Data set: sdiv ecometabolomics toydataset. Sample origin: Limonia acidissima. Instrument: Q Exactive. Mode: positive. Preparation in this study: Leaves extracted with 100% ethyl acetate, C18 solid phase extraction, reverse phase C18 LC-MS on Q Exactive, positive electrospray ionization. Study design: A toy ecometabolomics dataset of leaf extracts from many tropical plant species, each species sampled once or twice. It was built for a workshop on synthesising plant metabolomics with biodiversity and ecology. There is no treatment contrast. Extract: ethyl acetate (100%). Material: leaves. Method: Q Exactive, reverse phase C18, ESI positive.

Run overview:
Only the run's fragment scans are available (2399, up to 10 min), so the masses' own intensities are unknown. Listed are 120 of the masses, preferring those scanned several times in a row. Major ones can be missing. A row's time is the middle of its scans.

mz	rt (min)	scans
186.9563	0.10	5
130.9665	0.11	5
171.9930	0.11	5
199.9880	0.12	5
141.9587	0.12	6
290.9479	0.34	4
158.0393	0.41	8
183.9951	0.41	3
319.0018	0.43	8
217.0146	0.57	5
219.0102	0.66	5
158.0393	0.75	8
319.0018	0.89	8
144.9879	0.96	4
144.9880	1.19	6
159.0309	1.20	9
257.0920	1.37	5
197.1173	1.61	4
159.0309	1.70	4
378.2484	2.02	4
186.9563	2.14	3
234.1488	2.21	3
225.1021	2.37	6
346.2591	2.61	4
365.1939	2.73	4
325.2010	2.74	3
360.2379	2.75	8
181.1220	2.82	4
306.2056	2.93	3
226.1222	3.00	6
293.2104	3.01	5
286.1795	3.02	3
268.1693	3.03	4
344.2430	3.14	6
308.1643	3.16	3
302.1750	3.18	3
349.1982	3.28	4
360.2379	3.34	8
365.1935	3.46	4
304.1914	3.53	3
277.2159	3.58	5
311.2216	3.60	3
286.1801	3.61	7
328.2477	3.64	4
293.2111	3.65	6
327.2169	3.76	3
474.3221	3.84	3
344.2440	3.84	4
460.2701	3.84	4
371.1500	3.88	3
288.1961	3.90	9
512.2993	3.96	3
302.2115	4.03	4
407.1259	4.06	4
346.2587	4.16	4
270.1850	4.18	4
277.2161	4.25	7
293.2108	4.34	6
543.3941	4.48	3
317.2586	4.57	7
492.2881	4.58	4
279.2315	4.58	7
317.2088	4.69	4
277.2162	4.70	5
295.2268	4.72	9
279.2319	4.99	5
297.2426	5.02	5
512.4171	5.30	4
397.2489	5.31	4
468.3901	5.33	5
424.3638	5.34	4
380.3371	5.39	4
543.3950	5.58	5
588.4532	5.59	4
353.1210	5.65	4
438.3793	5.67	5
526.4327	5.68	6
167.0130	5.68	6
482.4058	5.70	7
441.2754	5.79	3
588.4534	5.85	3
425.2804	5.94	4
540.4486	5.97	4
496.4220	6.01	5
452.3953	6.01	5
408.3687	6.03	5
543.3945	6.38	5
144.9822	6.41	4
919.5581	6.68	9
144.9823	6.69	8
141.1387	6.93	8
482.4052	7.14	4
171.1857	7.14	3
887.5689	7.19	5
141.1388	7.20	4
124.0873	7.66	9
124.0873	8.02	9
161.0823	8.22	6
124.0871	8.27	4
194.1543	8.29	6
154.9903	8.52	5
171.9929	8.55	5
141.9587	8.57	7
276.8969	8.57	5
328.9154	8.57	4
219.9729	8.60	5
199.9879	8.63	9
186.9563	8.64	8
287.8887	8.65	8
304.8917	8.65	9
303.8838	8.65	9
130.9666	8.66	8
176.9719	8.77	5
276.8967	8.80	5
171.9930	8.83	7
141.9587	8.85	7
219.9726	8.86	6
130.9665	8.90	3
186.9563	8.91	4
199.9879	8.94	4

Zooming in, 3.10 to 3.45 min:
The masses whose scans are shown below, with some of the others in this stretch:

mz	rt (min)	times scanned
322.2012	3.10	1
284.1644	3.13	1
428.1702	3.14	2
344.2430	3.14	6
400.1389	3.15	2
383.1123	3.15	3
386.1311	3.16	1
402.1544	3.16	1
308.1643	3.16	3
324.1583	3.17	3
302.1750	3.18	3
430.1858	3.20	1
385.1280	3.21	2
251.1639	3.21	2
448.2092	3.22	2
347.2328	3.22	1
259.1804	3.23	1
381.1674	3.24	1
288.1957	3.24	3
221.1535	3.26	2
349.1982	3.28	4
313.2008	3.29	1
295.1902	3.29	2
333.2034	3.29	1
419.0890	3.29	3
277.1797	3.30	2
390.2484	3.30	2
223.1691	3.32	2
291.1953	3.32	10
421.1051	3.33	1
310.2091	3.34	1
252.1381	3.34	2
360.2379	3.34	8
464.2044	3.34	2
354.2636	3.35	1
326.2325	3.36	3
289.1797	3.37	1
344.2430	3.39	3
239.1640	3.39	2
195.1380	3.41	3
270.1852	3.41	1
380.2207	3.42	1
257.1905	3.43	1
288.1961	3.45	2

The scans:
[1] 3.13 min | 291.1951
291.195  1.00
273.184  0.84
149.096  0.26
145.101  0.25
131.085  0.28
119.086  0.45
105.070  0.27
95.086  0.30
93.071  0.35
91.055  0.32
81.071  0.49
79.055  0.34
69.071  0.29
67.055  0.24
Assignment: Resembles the [M+H-2H2O]+ spectrum of FA 18:2;O3 (m/z 293.2111); the precursor differs by -H2. Ion formula C18H27O3+. The scaffold is a hypothesis.
Peaks: 67.055 C5H7+ | 69.071 C5H9+ | 79.055 C6H7+ | 81.071 C6H9+ | 91.055 C7H7+ | 93.071 C7H9+ | 95.086 C7H11+ | 105.070 C8H9+ | 119.086 C9H11+ | 131.085 C10H11+ | 145.101 C11H13+ | 149.096 C10H13O+ | 273.184 C18H25O2+ (H2O lost) | 291.195 precursor

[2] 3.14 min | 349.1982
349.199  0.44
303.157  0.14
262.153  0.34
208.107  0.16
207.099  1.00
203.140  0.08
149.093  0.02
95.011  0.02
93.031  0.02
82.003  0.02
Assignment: C18H30NaO5+; most likely C18H30O5 as [M+Na]+. No structure assigned. Confidence 0.94.
Peaks: 203.140 C12H20NaO+ | 207.099 C10H16NaO3+ | 303.157 C16H24NaO4+ (C2H6O lost) | 349.199 precursor

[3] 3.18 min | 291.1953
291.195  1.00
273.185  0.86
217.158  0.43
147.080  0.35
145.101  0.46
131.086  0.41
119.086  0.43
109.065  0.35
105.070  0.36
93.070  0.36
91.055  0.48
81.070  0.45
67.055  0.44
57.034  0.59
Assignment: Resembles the [M+H-2H2O]+ spectrum of FA 18:2;O3 (m/z 293.2111); the precursor differs by -H2. That gives C18H27O3+. The formula is firmer than the structure.
Peaks: 67.055 C5H7+ | 81.070 C6H9+ | 91.055 C7H7+ | 93.070 C7H9+ | 105.070 C8H9+ | 109.065 C7H9O+ | 119.086 C9H11+ | 131.086 C10H11+ | 145.101 C11H13+ | 147.080 C10H11O+ | 273.185 C18H25O2+ (H2O lost) | 291.195 precursor

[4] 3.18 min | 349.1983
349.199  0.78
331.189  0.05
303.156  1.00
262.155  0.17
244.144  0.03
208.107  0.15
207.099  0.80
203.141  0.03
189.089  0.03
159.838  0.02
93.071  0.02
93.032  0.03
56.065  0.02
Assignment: C18H30NaO5+; most likely C18H30O5 as [M+Na]+. No structure assigned. Confidence 0.94.
Peaks: 207.099 C10H16NaO3+ | 303.156 C16H24NaO4+ (C2H6O lost) | 331.189 C18H28NaO4+ (H2O lost) | 349.199 precursor

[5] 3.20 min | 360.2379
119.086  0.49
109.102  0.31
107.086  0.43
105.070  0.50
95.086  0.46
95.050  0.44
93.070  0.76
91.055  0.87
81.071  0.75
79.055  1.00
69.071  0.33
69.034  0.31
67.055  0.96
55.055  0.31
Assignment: C18H34NO6+; most likely C18H30O6 as [M+NH4]+. No structure assigned. Confidence 0.98.
Peaks: 55.055 C4H7+ | 67.055 C5H7+ | 69.034 C4H5O+ | 69.071 C5H9+ | 79.055 C6H7+ | 81.071 C6H9+ | 91.055 C7H7+ | 93.070 C7H9+ | 95.050 C6H7O+ | 95.086 C7H11+ | 105.070 C8H9+ | 107.086 C8H11+ | 109.102 C8H13+ | 119.086 C9H11+

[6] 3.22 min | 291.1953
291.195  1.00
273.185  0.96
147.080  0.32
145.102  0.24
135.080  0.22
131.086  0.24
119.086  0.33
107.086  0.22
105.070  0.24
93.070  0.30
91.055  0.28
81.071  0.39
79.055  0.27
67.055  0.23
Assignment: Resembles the [M+H-2H2O]+ spectrum of FA 18:2;O3 (m/z 293.2111); the precursor differs by -H2. That gives C18H27O3+. Treat the relationship as a lead only.
Peaks: 67.055 C5H7+ | 79.055 C6H7+ | 81.071 C6H9+ | 91.055 C7H7+ | 93.070 C7H9+ | 105.070 C8H9+ | 107.086 C8H11+ | 119.086 C9H11+ | 131.086 C10H11+ | 135.080 C9H11O+ | 145.102 C11H13+ | 147.080 C10H11O+ | 273.185 C18H25O2+ (H2O lost) | 291.195 precursor

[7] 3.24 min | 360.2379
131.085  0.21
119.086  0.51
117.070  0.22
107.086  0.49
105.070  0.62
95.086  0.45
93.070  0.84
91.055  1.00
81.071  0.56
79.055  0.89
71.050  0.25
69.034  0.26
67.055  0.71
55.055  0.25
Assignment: C18H34NO6+; most likely C18H30O6 as [M+NH4]+. No structure assigned. Confidence 0.96.
Peaks: 55.055 C4H7+ | 67.055 C5H7+ | 69.034 C4H5O+ | 71.050 C4H7O+ | 79.055 C6H7+ | 81.071 C6H9+ | 91.055 C7H7+ | 93.070 C7H9+ | 95.086 C7H11+ | 105.070 C8H9+ | 107.086 C8H11+ | 117.070 C9H9+ | 119.086 C9H11+ | 131.085 C10H11+

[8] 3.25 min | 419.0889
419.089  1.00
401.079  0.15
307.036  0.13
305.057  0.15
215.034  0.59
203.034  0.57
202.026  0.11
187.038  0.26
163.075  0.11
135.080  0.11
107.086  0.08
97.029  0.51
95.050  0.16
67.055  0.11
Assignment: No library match. Candidate ion formulas, none certain: C20H20O8P+ 0.62; C21H20ClO7+ 0.25. Top candidate: [M+H]+ of C20H19O8P. If C20H20O8P+: peaks explained: 401.079 C20H18O7P+, 307.036 C14H12O6P+, 305.057 C15H14O5P+, 215.034 C12H7O4+, 203.034 C11H7O4+, 187.038 C11H7O3+, 163.075 C10H11O2+, 135.080 C9H11O+, 107.086 C8H11+, 97.029 C5H5O2+, 95.050 C6H7O+, 67.055 C5H7+. Mass differences fit H2O to 401.079.

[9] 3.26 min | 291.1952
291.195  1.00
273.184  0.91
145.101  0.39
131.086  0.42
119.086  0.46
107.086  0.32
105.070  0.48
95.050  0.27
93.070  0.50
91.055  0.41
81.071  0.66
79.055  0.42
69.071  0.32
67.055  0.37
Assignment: Ion formula C18H27O3+; adduct and structure open. Confidence 1.00.
Peaks: 67.055 C5H7+ | 69.071 C5H9+ | 79.055 C6H7+ | 81.071 C6H9+ | 91.055 C7H7+ | 93.070 C7H9+ | 95.050 C6H7O+ | 105.070 C8H9+ | 107.086 C8H11+ | 119.086 C9H11+ | 131.086 C10H11+ | 145.101 C11H13+ | 291.195 precursor

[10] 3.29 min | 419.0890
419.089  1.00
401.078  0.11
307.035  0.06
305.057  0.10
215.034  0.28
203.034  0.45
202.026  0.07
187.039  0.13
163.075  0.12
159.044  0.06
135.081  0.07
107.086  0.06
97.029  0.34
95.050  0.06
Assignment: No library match. Candidate ion formulas, none certain: C21H20ClO7+ 0.29; C22H15N2O7+ 0.14; C25H16NaO5+ 0.09. Mass differences fit H2O to 401.078. Small ions: 107.086 C8H11+, 97.029 C5H5O2+, 95.050 C6H7O+.

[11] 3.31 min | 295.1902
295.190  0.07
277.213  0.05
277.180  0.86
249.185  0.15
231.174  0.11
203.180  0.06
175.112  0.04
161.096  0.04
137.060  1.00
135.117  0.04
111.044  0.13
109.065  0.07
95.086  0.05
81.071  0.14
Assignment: C17H27O4+; most likely C17H26O4 as [M+H]+. No structure assigned. Confidence 0.84.
Peaks: 81.071 C6H9+ | 95.086 C7H11+ | 109.065 C7H9O+ | 111.044 C6H7O2+ | 137.060 C8H9O2+ | 161.096 C11H13O+ | 203.180 C15H23+ (C2H4O4 lost) | 231.174 C16H23O+ (CH2O2 + H2O lost) | 249.185 C16H25O2+ (CH2O2 lost) | 277.180 C17H25O3+ (H2O lost) | 295.190 precursor

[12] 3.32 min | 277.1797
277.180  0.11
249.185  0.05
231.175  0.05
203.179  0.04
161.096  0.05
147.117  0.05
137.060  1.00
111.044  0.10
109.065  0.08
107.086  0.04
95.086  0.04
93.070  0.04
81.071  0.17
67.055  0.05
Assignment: Appears at about the same time as scan 11, and the two masses fit one molecule, C17H26O4, as [M+H]+ there and [M+H-H2O]+ here. That would make the ion C17H25O3+.
Peaks: 67.055 C5H7+ | 81.071 C6H9+ | 95.086 C7H11+ | 107.086 C8H11+ | 109.065 C7H9O+ | 111.044 C6H7O2+ | 137.060 C8H9O2+ | 147.117 C11H15+ | 161.096 C11H13O+ | 203.179 C15H23+ (C2H2O3 lost) | 231.175 C16H23O+ (CH2O2 lost) | 249.185 C16H25O2+ (CO lost) | 277.180 precursor

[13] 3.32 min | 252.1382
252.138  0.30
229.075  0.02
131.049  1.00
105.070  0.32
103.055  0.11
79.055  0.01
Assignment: Ion formula C17H18NO+; adduct and structure open. Confidence 1.00.
Peaks: 103.055 C8H7+ | 105.070 C8H9+ | 131.049 C9H7O+ | 252.138 precursor

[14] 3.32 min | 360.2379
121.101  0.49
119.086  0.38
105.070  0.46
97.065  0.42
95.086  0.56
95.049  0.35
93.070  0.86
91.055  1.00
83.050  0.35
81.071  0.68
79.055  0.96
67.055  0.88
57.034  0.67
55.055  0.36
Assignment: C18H34NO6+; most likely C18H30O6 as [M+NH4]+. No structure assigned. Confidence 0.98.
Peaks: 55.055 C4H7+ | 57.034 C3H5O+ | 67.055 C5H7+ | 79.055 C6H7+ | 81.071 C6H9+ | 83.050 C5H7O+ | 91.055 C7H7+ | 93.070 C7H9+ | 95.049 C6H7O+ | 95.086 C7H11+ | 97.065 C6H9O+ | 105.070 C8H9+ | 119.086 C9H11+ | 121.101 C9H13+

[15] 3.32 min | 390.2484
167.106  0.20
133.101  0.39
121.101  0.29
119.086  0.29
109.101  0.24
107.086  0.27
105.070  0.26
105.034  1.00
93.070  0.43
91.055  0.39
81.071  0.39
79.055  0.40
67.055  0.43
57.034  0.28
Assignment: C19H36NO7+; most likely C19H32O7 as [M+NH4]+. No structure assigned. Confidence 0.94.
Peaks: 57.034 C3H5O+ | 67.055 C5H7+ | 79.055 C6H7+ | 81.071 C6H9+ | 91.055 C7H7+ | 93.070 C7H9+ | 105.034 C7H5O+ | 105.070 C8H9+ | 107.086 C8H11+ | 109.101 C8H13+ | 119.086 C9H11+ | 121.101 C9H13+ | 133.101 C10H13+ | 167.106 C10H15O2+

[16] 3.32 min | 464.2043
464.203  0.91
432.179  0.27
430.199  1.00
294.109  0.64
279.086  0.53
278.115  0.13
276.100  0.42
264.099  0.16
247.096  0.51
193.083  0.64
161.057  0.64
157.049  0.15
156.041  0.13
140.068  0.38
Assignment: Tentative composition C25H31NNaO6+. This ion alone may not settle the call. Confidence 0.88.
Peaks: 140.068 C5H11NNaO2+ | 156.041 C8H7NNaO+ | 157.049 C7H9O4+ | 161.057 C8H10NaO2+ | 193.083 C9H14NaO3+ | 247.096 C14H15O4+ | 264.099 C15H15NNaO2+ | 276.100 C16H15NNaO2+ | 278.115 C16H17NNaO2+ | 432.179 C24H27NNaO5+ (CH4O lost) | 464.203 precursor

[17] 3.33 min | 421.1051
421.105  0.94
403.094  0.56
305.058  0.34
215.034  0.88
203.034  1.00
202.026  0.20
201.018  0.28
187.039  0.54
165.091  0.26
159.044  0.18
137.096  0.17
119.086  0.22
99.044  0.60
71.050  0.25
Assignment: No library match. Candidate ion formulas, none certain: C20H22O8P+ 0.52; C21H22ClO7+ 0.25; C22H17N2O7+ 0.10. Top candidate: [M+H]+ of C20H21O8P. If C20H22O8P+: fragment formulas: 403.094 C20H20O7P+, 305.058 C15H14O5P+, 215.034 C12H7O4+, 203.034 C11H7O4+, 187.039 C11H7O3+, 165.091 C10H13O2+, 159.044 C10H7O2+, 137.096 C9H13O+, 119.086 C9H11+, 99.044 C5H7O2+, 71.050 C4H7O+. Mass differences fit H2O to 403.094.

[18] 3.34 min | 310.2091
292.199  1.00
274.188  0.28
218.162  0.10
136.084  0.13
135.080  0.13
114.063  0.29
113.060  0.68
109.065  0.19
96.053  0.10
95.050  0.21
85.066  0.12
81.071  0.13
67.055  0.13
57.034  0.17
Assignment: Tentative composition C18H29O4+. What was isolated is the M+1 isotope of that ion. Confidence 0.84.

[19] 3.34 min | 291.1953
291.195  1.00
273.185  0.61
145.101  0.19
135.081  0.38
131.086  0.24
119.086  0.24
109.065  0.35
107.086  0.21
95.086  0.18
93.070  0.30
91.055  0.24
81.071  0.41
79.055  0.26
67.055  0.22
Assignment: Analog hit: FA 18:3;O2 | [M+H-H2O]+ | delta -2.0157 | -H2. That gives C18H27O3+. The formula is firmer than the structure.
Peaks: 67.055 C5H7+ | 79.055 C6H7+ | 81.071 C6H9+ | 91.055 C7H7+ | 93.070 C7H9+ | 95.086 C7H11+ | 107.086 C8H11+ | 109.065 C7H9O+ | 119.086 C9H11+ | 131.086 C10H11+ | 135.081 C9H11O+ | 145.101 C11H13+ | 273.185 C18H25O2+ (H2O lost) | 291.195 precursor

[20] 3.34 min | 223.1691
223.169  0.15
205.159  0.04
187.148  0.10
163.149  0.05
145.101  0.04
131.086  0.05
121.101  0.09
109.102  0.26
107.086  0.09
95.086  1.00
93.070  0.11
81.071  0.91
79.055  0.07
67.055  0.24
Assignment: Ion formula C14H23O2+; adduct and structure open. Confidence 1.00.
Peaks: 67.055 C5H7+ | 79.055 C6H7+ | 81.071 C6H9+ | 93.070 C7H9+ | 95.086 C7H11+ | 107.086 C8H11+ | 109.102 C8H13+ | 121.101 C9H13+ | 163.149 C12H19+ (C2H4O2 lost) | 187.148 C14H19+ (2 H2O lost) | 223.169 precursor

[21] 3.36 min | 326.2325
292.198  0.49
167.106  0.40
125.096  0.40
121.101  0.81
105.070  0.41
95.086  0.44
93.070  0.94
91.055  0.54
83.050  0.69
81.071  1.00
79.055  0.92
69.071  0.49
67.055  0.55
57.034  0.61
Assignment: C18H32NO4+; most likely C18H28O4 as [M+NH4]+. No structure assigned. Confidence 0.81.
Peaks: 57.034 C3H5O+ | 67.055 C5H7+ | 69.071 C5H9+ | 79.055 C6H7+ | 81.071 C6H9+ | 83.050 C5H7O+ | 91.055 C7H7+ | 93.070 C7H9+ | 95.086 C7H11+ | 105.070 C8H9+ | 121.101 C9H13+ | 125.096 C8H13O+ | 167.106 C10H15O2+

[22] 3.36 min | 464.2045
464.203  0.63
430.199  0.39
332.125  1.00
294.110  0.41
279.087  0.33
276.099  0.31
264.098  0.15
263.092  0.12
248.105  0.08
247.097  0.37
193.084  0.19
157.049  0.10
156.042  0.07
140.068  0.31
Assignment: Tentative composition C25H31NNaO6+. This ion alone may not settle the call. Confidence 0.84.
Peaks: 140.068 C5H11NNaO2+ | 156.042 C8H7NNaO+ | 157.049 C7H9O4+ | 193.084 C9H14NaO3+ | 247.097 C14H15O4+ | 248.105 C15H15NNaO+ | 263.092 C14H15O5+ | 276.099 C16H15NNaO2+ | 279.087 C14H15O6+ | 294.110 C16H17NNaO3+ | 332.125 C19H19NNaO3+ | 464.203 precursor

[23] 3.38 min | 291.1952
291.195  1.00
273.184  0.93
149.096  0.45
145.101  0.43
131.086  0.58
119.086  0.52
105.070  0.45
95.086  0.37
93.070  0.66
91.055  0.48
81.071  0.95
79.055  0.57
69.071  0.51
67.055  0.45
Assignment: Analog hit: FA 18:3;O2 | [M+H-H2O]+ | delta -2.0157 | -H2. That gives C18H27O3+. The formula is firmer than the structure.
Peaks: 67.055 C5H7+ | 69.071 C5H9+ | 79.055 C6H7+ | 81.071 C6H9+ | 91.055 C7H7+ | 93.070 C7H9+ | 95.086 C7H11+ | 105.070 C8H9+ | 119.086 C9H11+ | 131.086 C10H11+ | 145.101 C11H13+ | 149.096 C10H13O+ | 273.184 C18H25O2+ (H2O lost) | 291.195 precursor

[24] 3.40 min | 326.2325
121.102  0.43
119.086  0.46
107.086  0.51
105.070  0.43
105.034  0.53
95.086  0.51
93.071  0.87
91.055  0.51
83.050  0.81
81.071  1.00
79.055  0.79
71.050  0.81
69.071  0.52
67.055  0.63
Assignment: C18H32NO4+; most likely C18H28O4 as [M+NH4]+. No structure assigned. Confidence 0.82.
Peaks: 67.055 C5H7+ | 69.071 C5H9+ | 71.050 C4H7O+ | 79.055 C6H7+ | 81.071 C6H9+ | 83.050 C5H7O+ | 91.055 C7H7+ | 93.071 C7H9+ | 95.086 C7H11+ | 105.034 C7H5O+ | 105.070 C8H9+ | 107.086 C8H11+ | 119.086 C9H11+ | 121.102 C9H13+

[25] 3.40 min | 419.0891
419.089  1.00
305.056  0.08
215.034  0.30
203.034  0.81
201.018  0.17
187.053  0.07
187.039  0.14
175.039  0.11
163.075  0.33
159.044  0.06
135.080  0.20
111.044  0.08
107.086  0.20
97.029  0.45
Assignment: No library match. Candidate ion formulas, none certain: C20H20O8P+ 0.58; C21H20ClO7+ 0.22; C22H15N2O7+ 0.09. Top candidate: [M+H]+ of C20H19O8P. If C20H20O8P+: assigned ions: 305.056 C15H14O5P+, 215.034 C12H7O4+, 203.034 C11H7O4+, 187.053 C8H12O3P+, 187.039 C11H7O3+, 175.039 C10H7O3+, 163.075 C10H11O2+, 159.044 C10H7O2+, 135.080 C9H11O+, 111.044 C6H7O2+, 107.086 C8H11+, 97.029 C5H5O2+.

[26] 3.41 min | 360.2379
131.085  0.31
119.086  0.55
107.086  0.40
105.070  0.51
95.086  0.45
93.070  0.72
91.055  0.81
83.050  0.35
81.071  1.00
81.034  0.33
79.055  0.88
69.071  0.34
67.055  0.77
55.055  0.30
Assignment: C18H34NO6+; most likely C18H30O6 as [M+NH4]+. No structure assigned. Confidence 0.97.
Peaks: 55.055 C4H7+ | 67.055 C5H7+ | 69.071 C5H9+ | 79.055 C6H7+ | 81.034 C5H5O+ | 81.071 C6H9+ | 83.050 C5H7O+ | 91.055 C7H7+ | 93.070 C7H9+ | 95.086 C7H11+ | 105.070 C8H9+ | 107.086 C8H11+ | 119.086 C9H11+ | 131.085 C10H11+

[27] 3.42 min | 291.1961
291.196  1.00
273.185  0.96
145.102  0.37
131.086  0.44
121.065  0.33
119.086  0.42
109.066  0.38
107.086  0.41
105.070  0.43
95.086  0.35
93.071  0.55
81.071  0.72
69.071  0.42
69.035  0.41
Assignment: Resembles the [M+H-H2O]+ spectrum of FA 18:3;O2 (m/z 293.2111); the precursor differs by -H2. Ion formula C18H27O3+. The link is tentative.
Peaks: 69.035 C4H5O+ | 69.071 C5H9+ | 81.071 C6H9+ | 93.071 C7H9+ | 95.086 C7H11+ | 105.070 C8H9+ | 107.086 C8H11+ | 109.066 C7H9O+ | 119.086 C9H11+ | 121.065 C8H9O+ | 131.086 C10H11+ | 145.102 C11H13+ | 273.185 C18H25O2+ (H2O lost) | 291.196 precursor

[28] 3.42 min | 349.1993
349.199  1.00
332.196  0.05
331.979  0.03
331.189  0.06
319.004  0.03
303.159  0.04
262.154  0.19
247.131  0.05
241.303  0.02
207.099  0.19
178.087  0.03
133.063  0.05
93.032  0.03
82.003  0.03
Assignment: C18H30NaO5+; most likely C18H30O5 as [M+Na]+. No structure assigned. Confidence 0.88.
Peaks: 93.032 C4H6NaO+ | 133.063 C7H10NaO+ | 207.099 C10H16NaO3+ | 247.131 C13H20NaO3+ | 303.159 C16H24NaO4+ (C2H6O lost) | 331.189 C18H28NaO4+ (H2O lost) | 332.196 C18H29NaO4+• | 349.199 precursor

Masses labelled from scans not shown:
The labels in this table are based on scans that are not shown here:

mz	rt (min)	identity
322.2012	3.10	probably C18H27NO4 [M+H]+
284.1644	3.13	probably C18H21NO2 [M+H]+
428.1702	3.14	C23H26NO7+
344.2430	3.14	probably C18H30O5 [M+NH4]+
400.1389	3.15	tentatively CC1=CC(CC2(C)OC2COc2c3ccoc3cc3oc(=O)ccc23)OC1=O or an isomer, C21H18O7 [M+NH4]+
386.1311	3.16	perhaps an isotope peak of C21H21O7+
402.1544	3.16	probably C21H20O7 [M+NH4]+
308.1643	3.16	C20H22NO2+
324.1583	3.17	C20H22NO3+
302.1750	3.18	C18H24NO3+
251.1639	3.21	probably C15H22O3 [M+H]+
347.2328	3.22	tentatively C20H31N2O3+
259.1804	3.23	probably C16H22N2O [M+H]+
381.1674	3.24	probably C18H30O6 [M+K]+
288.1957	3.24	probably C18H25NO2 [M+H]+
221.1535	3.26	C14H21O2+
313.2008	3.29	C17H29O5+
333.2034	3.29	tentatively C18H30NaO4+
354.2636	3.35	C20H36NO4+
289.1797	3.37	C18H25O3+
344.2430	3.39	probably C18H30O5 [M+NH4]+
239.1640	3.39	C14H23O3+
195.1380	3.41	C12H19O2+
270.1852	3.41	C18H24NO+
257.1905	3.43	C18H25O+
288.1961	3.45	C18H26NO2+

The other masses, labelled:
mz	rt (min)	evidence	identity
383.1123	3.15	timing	probably [M+H]+ of the molecule that gives 400.1389 (C21H18O7)
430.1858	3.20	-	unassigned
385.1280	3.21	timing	probably [M+H]+ of the molecule that gives 402.1544 (C21H20O7)
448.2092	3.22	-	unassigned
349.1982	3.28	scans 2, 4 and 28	probably C18H30O5 [M+Na]+
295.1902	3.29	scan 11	probably C17H26O4 [M+H]+
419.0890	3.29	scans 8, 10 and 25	unassigned
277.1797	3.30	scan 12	C17H25O3+
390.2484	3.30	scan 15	probably C19H32O7 [M+NH4]+
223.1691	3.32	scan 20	C14H23O2+
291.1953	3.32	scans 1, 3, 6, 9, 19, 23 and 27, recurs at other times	C18H27O3+ (perhaps background, or a peak's tail)
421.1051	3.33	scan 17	unassigned
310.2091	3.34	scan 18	perhaps an isotope peak of C18H29O4+
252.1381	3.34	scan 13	C17H18NO+
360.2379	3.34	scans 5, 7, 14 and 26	probably C18H30O6 [M+NH4]+
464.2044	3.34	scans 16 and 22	tentatively C25H31NNaO6+
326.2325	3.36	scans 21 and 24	probably C18H28O4 [M+NH4]+
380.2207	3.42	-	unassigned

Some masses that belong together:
- At 3.15 min, 2 masses probably come from one molecule, tentatively CC1=CC(CC2(C)OC2COc2c3ccoc3cc3oc(=O)ccc23)OC1=O or an isomer (C21H18O7): 400.1389 [M+NH4]+ and 383.1123 [M+H]+.
- At 3.16 min, 2 masses probably come from one molecule, C21H20O7: 402.1544 [M+NH4]+ and 385.1280 [M+H]+.